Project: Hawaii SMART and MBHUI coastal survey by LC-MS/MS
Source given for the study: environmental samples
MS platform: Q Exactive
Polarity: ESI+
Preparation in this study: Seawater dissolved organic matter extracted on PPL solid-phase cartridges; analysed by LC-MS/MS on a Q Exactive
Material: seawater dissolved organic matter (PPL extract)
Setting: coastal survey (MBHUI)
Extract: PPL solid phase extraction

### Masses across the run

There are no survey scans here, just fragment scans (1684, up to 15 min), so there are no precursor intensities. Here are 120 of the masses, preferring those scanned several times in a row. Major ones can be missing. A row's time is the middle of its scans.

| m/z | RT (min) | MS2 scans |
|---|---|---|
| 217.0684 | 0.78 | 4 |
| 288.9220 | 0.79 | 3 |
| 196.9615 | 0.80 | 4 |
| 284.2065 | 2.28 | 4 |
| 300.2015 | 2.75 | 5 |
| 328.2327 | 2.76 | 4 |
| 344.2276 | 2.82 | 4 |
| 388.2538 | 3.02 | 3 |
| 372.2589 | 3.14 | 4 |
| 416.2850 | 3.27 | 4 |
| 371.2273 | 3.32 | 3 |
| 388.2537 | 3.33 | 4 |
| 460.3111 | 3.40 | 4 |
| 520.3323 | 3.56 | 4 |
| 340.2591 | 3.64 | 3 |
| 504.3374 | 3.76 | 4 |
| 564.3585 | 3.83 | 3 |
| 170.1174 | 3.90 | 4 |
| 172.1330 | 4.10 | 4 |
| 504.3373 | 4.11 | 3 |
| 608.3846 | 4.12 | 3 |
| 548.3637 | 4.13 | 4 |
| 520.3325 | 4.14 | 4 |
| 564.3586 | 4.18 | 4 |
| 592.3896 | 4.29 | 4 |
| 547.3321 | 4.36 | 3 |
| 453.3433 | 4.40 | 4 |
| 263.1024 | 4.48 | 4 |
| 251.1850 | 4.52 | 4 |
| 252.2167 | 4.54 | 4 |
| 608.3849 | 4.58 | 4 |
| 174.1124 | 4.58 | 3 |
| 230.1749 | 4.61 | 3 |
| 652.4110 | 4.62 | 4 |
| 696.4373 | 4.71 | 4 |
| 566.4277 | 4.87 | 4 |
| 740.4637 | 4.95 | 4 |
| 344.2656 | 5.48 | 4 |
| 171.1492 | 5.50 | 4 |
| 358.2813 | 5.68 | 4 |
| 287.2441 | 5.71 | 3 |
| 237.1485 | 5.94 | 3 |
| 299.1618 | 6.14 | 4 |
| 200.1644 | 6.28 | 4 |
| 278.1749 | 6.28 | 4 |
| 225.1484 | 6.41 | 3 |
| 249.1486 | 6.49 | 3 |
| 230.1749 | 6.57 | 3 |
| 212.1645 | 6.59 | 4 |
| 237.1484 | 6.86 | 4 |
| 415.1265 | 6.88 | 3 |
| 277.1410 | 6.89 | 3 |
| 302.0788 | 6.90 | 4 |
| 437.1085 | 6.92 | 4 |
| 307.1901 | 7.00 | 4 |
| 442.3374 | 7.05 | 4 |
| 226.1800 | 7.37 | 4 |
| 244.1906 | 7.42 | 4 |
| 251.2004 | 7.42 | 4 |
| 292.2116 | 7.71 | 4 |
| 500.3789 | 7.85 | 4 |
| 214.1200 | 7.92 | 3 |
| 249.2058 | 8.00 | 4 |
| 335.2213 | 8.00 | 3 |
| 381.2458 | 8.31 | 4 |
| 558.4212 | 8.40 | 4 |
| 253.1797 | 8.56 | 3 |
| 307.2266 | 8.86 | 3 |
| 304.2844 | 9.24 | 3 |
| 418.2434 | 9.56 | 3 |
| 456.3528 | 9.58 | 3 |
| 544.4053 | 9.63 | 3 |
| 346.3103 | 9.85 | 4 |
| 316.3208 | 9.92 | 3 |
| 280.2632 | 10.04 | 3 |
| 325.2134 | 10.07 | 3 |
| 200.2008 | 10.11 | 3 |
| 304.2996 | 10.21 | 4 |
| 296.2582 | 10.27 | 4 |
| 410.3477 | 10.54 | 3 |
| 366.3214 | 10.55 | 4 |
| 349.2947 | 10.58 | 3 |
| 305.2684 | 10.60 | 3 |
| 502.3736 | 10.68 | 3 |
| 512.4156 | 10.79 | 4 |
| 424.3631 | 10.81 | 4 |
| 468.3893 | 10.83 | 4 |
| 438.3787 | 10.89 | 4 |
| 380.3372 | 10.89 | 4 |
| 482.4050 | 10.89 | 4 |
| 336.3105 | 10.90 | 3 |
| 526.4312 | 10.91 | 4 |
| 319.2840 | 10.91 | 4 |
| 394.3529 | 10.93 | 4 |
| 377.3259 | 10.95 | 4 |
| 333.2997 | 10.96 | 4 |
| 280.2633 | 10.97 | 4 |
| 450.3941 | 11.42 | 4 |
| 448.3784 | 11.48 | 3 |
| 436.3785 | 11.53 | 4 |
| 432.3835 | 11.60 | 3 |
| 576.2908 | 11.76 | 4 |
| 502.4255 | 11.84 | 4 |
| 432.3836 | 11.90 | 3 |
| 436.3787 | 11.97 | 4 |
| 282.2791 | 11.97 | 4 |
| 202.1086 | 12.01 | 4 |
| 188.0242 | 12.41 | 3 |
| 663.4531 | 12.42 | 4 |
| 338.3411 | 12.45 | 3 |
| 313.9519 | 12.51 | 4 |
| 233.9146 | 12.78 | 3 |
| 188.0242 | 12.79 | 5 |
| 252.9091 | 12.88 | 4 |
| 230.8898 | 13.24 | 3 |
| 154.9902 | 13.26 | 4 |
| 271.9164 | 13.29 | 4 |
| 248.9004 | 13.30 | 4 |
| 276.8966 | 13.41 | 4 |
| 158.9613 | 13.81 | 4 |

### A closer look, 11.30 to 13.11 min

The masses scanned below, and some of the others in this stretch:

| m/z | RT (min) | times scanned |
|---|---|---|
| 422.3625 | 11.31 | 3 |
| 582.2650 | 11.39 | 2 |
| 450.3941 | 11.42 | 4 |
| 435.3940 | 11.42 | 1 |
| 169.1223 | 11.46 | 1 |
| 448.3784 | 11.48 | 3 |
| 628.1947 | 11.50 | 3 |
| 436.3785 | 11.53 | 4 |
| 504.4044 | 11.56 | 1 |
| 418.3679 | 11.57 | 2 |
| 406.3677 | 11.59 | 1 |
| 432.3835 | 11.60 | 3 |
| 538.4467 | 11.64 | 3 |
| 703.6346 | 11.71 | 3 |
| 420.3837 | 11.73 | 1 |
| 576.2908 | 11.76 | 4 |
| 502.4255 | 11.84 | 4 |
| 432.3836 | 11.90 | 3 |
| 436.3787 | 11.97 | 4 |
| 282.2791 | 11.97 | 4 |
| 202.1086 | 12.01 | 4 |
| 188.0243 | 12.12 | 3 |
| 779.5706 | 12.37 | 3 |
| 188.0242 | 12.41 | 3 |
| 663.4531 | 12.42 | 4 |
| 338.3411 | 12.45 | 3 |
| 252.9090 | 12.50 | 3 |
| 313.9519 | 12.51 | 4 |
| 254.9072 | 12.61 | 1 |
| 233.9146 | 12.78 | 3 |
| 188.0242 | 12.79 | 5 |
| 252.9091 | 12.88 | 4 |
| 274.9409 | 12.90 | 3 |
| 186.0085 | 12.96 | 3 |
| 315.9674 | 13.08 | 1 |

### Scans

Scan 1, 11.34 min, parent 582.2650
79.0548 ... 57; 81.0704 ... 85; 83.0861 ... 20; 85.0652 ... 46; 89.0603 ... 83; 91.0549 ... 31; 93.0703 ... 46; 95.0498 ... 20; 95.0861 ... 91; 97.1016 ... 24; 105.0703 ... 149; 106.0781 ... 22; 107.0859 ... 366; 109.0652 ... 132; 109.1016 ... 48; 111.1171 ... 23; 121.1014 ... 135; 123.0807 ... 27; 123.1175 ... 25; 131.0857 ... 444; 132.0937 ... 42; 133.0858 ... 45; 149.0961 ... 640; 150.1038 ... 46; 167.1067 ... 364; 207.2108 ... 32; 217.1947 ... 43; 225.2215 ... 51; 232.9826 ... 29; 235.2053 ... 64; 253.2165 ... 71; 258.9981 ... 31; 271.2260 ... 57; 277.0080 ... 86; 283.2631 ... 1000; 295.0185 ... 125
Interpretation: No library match. Ranked ion formulas (unconfirmed): C27H40N3O11+ 0.28. Low-mass fragments fit 149.0961 C10H13O+, 131.0857 C10H11+, 121.1014 C9H13+, 109.0652 C7H9O+, 107.0859 C8H11+, 105.0703 C8H9+, 95.0861 C7H11+, 89.0603 C4H9O2+, 81.0704 C6H9+, 79.0548 C6H7+.

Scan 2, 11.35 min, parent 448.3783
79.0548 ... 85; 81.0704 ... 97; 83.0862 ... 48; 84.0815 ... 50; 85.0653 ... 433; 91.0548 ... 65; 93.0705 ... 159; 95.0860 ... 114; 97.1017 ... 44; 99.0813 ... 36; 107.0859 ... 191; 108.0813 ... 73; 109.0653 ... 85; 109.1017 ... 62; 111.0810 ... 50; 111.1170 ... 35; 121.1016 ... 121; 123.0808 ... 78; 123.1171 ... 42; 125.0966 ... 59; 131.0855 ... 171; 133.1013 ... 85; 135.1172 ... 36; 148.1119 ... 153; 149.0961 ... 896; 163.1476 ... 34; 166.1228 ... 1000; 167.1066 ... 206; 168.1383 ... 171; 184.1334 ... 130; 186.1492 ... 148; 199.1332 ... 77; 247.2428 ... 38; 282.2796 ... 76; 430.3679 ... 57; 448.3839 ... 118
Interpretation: Composition C28H50NO3+; not identified further. Confidence 0.99.
Peak formulas, by exact mass: m/z 79.0548 C6H7+ | m/z 81.0704 C6H9+ | m/z 83.0862 C6H11+ | m/z 84.0815 C5H10N+ | m/z 85.0653 C5H9O+ | m/z 91.0548 C7H7+ | m/z 93.0705 C7H9+ | m/z 95.0860 C7H11+ | m/z 97.1017 C7H13+ | m/z 107.0859 C8H11+ | m/z 108.0813 C7H10N+ | m/z 109.0653 C7H9O+ | m/z 109.1017 C8H13+ | m/z 111.0810 C7H11O+ | m/z 121.1016 C9H13+ | m/z 123.0808 C8H11O+ | m/z 123.1171 C9H15+ | m/z 125.0966 C8H13O+ | m/z 131.0855 C10H11+ | m/z 133.1013 C10H13+ | m/z 148.1119 C10H14N+ | m/z 149.0961 C10H13O+ | m/z 166.1228 C10H16NO+ | m/z 167.1066 C10H15O2+ | m/z 168.1383 C10H18NO+ | m/z 184.1334 C10H18NO2+ | m/z 186.1492 C10H20NO2+ | m/z 199.1332 C11H19O3+ | m/z 282.2796 C18H36NO+ | m/z 430.3679 C28H48NO2+ loss of H2O | m/z 448.3839 C28H50NO3+ (precursor)

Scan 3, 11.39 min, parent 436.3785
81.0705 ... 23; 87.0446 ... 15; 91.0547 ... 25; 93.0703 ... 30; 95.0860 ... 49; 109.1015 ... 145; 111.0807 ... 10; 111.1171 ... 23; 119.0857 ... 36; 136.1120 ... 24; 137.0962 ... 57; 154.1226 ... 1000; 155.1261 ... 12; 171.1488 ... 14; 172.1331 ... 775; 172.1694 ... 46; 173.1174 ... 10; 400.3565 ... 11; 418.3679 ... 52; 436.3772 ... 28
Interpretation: C27H50NO3+; most likely C27H49NO3 as [M+H]+. No structure assigned. Confidence 0.93.
Peak formulas, by exact mass: m/z 95.0860 C7H11+ | m/z 109.1015 C8H13+ | m/z 137.0962 C9H13O+ | m/z 154.1226 C9H16NO+ | m/z 172.1331 C9H18NO2+ | m/z 172.1694 C10H22NO+ | m/z 418.3679 C27H48NO2+ loss of H2O | m/z 436.3772 C27H50NO3+ (precursor)

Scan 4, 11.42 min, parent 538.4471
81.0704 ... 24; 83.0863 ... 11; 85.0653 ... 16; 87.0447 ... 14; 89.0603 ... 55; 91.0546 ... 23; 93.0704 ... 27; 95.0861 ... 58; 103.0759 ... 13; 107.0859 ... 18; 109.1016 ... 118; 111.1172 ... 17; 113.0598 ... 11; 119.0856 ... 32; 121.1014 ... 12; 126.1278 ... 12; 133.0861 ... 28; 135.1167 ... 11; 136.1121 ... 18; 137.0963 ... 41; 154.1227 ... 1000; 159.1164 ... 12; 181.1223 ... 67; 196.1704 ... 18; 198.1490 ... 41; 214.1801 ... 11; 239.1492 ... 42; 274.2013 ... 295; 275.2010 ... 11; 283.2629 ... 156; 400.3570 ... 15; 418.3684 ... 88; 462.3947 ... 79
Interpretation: C32H60NO5+; most likely C32H59NO5 as [M+H]+. No structure assigned. Confidence 0.96.
Peak formulas, by exact mass: m/z 95.0861 C7H11+ | m/z 109.1016 C8H13+ | m/z 137.0963 C9H13O+ | m/z 154.1227 C9H16NO+ | m/z 181.1223 C11H17O2+ | m/z 198.1490 C11H20NO2+ | m/z 274.2013 C14H28NO4+ | m/z 418.3684 C27H48NO2+ | m/z 462.3947 C29H52NO3+ loss of C3H8O2
Possible structures for C32H59NO5 [M+H]+ (probability): CCCCCCCCC=CCCCCCCCC(=O)NCC1(CC(=O)OCCOCCOC)CCCCC1 (in silico), p=0.16 | not listed, p=0.84

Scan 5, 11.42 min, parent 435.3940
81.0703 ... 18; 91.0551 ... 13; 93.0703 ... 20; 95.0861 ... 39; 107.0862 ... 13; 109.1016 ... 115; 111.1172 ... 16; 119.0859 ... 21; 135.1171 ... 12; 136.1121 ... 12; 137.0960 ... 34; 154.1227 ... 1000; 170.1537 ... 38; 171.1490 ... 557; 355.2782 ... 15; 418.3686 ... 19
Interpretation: Composition C27H51N2O2+; not identified further. Confidence 1.00.
Peak formulas, by exact mass: m/z 109.1016 C8H13+ | m/z 154.1227 C9H16NO+ | m/z 171.1490 C9H19N2O+

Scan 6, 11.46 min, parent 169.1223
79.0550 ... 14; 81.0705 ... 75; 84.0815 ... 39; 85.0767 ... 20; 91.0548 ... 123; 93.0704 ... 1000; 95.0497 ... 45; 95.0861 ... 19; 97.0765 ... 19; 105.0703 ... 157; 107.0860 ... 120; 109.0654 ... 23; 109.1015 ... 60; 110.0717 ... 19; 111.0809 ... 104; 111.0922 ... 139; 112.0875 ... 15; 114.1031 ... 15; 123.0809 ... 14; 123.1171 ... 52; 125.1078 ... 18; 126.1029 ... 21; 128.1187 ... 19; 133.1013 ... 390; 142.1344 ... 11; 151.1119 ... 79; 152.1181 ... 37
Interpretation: C10H17O2+; most likely C10H16O2 as [M+H]+. No structure assigned. Confidence 0.92.
Peak formulas, by exact mass: m/z 81.0705 C6H9+ loss of C4H8O2 | m/z 91.0548 C7H7+ | m/z 93.0704 C7H9+ loss of C3H8O2 | m/z 95.0497 C6H7O+ loss of C4H10O | m/z 105.0703 C8H9+ | m/z 107.0860 C8H11+ loss of C2H6O2 | m/z 109.1015 C8H13+ loss of C2H4O2 | m/z 111.0809 C7H11O+ loss of C3H6O | m/z 123.1171 C9H15+ loss of CH2O2 | m/z 133.1013 C10H13+ loss of 2 H2O | m/z 151.1119 C10H15O+ loss of H2O

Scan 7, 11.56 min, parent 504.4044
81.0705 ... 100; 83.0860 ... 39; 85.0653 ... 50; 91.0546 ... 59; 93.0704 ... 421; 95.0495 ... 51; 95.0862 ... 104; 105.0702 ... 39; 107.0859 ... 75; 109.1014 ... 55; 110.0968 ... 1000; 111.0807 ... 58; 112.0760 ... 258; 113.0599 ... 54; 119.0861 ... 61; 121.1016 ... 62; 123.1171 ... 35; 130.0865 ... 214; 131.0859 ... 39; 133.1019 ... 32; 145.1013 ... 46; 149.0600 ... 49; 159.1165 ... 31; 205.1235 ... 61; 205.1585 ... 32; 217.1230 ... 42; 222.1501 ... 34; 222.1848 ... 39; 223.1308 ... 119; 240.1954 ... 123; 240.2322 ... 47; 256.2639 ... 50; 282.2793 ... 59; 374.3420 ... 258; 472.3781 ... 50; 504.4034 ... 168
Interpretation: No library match. Ranked ion formulas (unconfirmed): C31H54NO4+ 0.84. If C31H54NO4+: fragment formulas: 374.3420 C25H44NO+, 282.2793 C18H36NO+, 256.2639 C16H34NO+, 240.2322 C15H30NO+, 217.1230 C14H17O2+, 205.1235 C13H17O2+, 149.0600 C9H9O2+, 145.1013 C11H13+, 130.0865 C6H12NO2+, 121.1016 C9H13+, 119.0861 C9H11+, 113.0599 C6H9O2+, 112.0760 C6H10NO+, 111.0807 C7H11O+, 110.0968 C7H12N+, 109.1014 C8H13+, 107.0859 C8H11+, 95.0862 C7H11+, 95.0495 C6H7O+, 93.0704 C7H9+, 91.0546 C7H7+, 85.0653 C5H9O+, 81.0705 C6H9+.

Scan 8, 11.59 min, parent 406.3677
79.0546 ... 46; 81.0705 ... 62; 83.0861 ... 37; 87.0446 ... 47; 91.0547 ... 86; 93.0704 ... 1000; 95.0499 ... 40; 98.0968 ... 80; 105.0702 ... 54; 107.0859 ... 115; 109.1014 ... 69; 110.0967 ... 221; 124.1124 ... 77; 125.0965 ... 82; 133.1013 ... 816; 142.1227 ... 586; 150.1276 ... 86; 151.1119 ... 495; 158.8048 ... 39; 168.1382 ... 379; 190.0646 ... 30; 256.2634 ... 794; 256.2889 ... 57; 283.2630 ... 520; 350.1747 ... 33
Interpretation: Composition C26H48NO2+; not identified further. Confidence 0.96.
Peak formulas, by exact mass: m/z 79.0546 C6H7+ | m/z 81.0705 C6H9+ | m/z 87.0446 C4H7O2+ | m/z 91.0547 C7H7+ | m/z 93.0704 C7H9+ | m/z 95.0499 C6H7O+ | m/z 98.0968 C6H12N+ | m/z 105.0702 C8H9+ | m/z 107.0859 C8H11+ | m/z 109.1014 C8H13+ | m/z 110.0967 C7H12N+ | m/z 124.1124 C8H14N+ | m/z 125.0965 C8H13O+ | m/z 133.1013 C10H13+ | m/z 142.1227 C8H16NO+ | m/z 150.1276 C10H16N+ | m/z 151.1119 C10H15O+ | m/z 168.1382 C10H18NO+ | m/z 256.2634 C16H34NO+

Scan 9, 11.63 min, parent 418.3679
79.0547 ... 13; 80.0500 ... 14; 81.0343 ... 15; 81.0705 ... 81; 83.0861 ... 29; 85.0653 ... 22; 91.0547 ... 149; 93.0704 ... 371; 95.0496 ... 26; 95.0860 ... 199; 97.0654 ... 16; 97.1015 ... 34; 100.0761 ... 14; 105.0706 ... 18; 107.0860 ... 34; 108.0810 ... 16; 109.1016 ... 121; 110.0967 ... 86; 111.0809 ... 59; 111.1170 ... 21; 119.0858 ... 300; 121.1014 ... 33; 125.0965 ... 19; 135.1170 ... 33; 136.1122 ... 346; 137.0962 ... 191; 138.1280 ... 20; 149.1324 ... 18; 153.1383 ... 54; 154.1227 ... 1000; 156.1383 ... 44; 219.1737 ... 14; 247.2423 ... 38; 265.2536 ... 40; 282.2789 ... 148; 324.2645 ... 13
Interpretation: This mass peaks at the same time as that of scan 3, and the two masses fit one molecule, C27H49NO3, as [M+H]+ there and [M+H-H2O]+ here. The ion is then C27H48NO2+.
Peak formulas, by exact mass: m/z 81.0705 C6H9+ | m/z 91.0547 C7H7+ | m/z 93.0704 C7H9+ | m/z 95.0860 C7H11+ | m/z 109.1016 C8H13+ | m/z 110.0967 C7H12N+ | m/z 111.0809 C7H11O+ | m/z 119.0858 C9H11+ | m/z 136.1122 C9H14N+ | m/z 137.0962 C9H13O+ | m/z 154.1227 C9H16NO+ | m/z 156.1383 C9H18NO+

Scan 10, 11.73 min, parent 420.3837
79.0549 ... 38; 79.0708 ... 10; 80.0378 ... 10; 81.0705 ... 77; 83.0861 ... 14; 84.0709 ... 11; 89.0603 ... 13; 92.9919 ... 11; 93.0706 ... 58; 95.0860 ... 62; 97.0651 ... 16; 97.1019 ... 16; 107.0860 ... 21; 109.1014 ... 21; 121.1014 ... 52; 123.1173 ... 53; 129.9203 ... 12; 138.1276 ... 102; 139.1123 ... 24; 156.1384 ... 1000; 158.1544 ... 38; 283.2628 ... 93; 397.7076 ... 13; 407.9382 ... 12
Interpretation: Ion formula probably C27H50NO2+. Confidence 0.81.
Peak formulas, by exact mass: m/z 81.0705 C6H9+ | m/z 93.0706 C7H9+ | m/z 95.0860 C7H11+ | m/z 121.1014 C9H13+ | m/z 123.1173 C9H15+ | m/z 138.1276 C9H16N+ | m/z 156.1384 C9H18NO+

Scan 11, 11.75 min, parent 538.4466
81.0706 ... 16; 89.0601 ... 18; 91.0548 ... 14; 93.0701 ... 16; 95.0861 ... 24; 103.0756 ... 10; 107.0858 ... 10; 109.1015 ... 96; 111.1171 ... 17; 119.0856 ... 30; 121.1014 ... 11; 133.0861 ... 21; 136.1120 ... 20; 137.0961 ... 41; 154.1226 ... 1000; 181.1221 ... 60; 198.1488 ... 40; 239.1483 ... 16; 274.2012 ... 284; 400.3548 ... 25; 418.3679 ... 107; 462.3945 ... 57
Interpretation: C32H60NO5+; most likely C32H59NO5 as [M+H]+. No structure assigned. Confidence 0.98.
Peak formulas, by exact mass: m/z 109.1015 C8H13+ | m/z 137.0961 C9H13O+ | m/z 154.1226 C9H16NO+ | m/z 181.1221 C11H17O2+ | m/z 274.2012 C14H28NO4+ | m/z 418.3679 C27H48NO2+ | m/z 462.3945 C29H52NO3+ loss of C3H8O2
Possible structures for C32H59NO5 [M+H]+ (probability): CCCCCCCCC=CCCCCCCCC(=O)NCC1(CC(=O)OCCOCCOC)CCCCC1 (in silico), p=0.16 | not listed, p=0.84

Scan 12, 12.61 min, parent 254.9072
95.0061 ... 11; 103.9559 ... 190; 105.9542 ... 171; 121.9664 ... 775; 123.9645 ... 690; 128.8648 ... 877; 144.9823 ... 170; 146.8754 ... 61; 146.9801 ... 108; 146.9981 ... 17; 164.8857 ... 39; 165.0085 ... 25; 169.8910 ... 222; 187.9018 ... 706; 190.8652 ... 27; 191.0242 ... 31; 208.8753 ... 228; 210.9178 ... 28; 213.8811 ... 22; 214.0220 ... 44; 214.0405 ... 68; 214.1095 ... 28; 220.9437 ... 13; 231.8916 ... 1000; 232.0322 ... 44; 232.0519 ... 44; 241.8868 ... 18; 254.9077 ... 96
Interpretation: Likely inorganic or metal-containing ion. Confidence 0.80.

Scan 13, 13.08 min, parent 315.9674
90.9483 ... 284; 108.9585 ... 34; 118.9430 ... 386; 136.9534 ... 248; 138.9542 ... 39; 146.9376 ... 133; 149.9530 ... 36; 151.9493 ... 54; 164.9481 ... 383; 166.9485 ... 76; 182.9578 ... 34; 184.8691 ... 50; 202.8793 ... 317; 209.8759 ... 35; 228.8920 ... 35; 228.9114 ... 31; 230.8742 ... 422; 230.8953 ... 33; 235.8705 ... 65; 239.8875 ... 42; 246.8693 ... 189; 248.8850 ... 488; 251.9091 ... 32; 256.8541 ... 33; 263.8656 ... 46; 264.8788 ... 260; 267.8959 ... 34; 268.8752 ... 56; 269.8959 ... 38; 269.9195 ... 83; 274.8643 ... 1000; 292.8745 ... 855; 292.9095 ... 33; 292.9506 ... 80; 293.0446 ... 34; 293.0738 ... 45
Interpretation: Likely inorganic or metal-containing ion. Confidence 0.65.

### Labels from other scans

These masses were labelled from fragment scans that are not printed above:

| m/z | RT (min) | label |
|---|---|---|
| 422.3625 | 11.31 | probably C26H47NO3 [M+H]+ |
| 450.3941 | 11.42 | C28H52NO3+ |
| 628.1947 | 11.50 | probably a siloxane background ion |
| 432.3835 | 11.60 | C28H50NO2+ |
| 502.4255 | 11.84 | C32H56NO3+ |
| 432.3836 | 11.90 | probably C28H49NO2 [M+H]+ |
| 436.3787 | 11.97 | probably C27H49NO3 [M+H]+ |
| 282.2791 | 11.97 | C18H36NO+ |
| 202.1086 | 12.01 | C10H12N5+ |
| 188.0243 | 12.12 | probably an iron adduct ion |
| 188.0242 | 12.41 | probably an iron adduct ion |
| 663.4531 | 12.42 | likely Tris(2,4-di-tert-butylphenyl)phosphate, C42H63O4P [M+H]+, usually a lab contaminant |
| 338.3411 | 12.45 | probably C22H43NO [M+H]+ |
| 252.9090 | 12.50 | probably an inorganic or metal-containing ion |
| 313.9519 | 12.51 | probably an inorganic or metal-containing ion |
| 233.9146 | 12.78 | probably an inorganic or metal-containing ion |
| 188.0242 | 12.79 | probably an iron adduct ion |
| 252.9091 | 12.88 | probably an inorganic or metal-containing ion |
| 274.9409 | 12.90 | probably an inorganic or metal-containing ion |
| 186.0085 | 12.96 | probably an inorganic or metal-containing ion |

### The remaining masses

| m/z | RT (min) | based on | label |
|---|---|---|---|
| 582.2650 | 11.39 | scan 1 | unassigned |
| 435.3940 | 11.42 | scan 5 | C27H51N2O2+ |
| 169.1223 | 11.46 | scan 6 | probably C10H16O2 [M+H]+ |
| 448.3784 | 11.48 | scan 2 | C28H50NO3+ |
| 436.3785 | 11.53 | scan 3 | probably C27H49NO3 [M+H]+ |
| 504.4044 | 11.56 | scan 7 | unassigned |
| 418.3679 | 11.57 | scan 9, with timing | probably [M+H-H2O]+ of the molecule that gives 436.3785 (C27H49NO3) |
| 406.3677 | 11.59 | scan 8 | C26H48NO2+ |
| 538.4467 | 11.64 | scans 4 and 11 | probably C32H59NO5 [M+H]+ |
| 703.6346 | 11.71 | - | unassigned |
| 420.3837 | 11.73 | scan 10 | tentatively C27H50NO2+ |
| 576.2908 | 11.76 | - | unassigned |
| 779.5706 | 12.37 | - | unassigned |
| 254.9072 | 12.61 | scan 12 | probably an inorganic or metal-containing ion |
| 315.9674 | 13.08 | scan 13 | probably an inorganic or metal-containing ion |

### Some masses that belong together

- At 11.53 min, 2 masses probably come from one molecule, C27H49NO3: 436.3785 [M+H]+ and 418.3679 [M+H-H2O]+.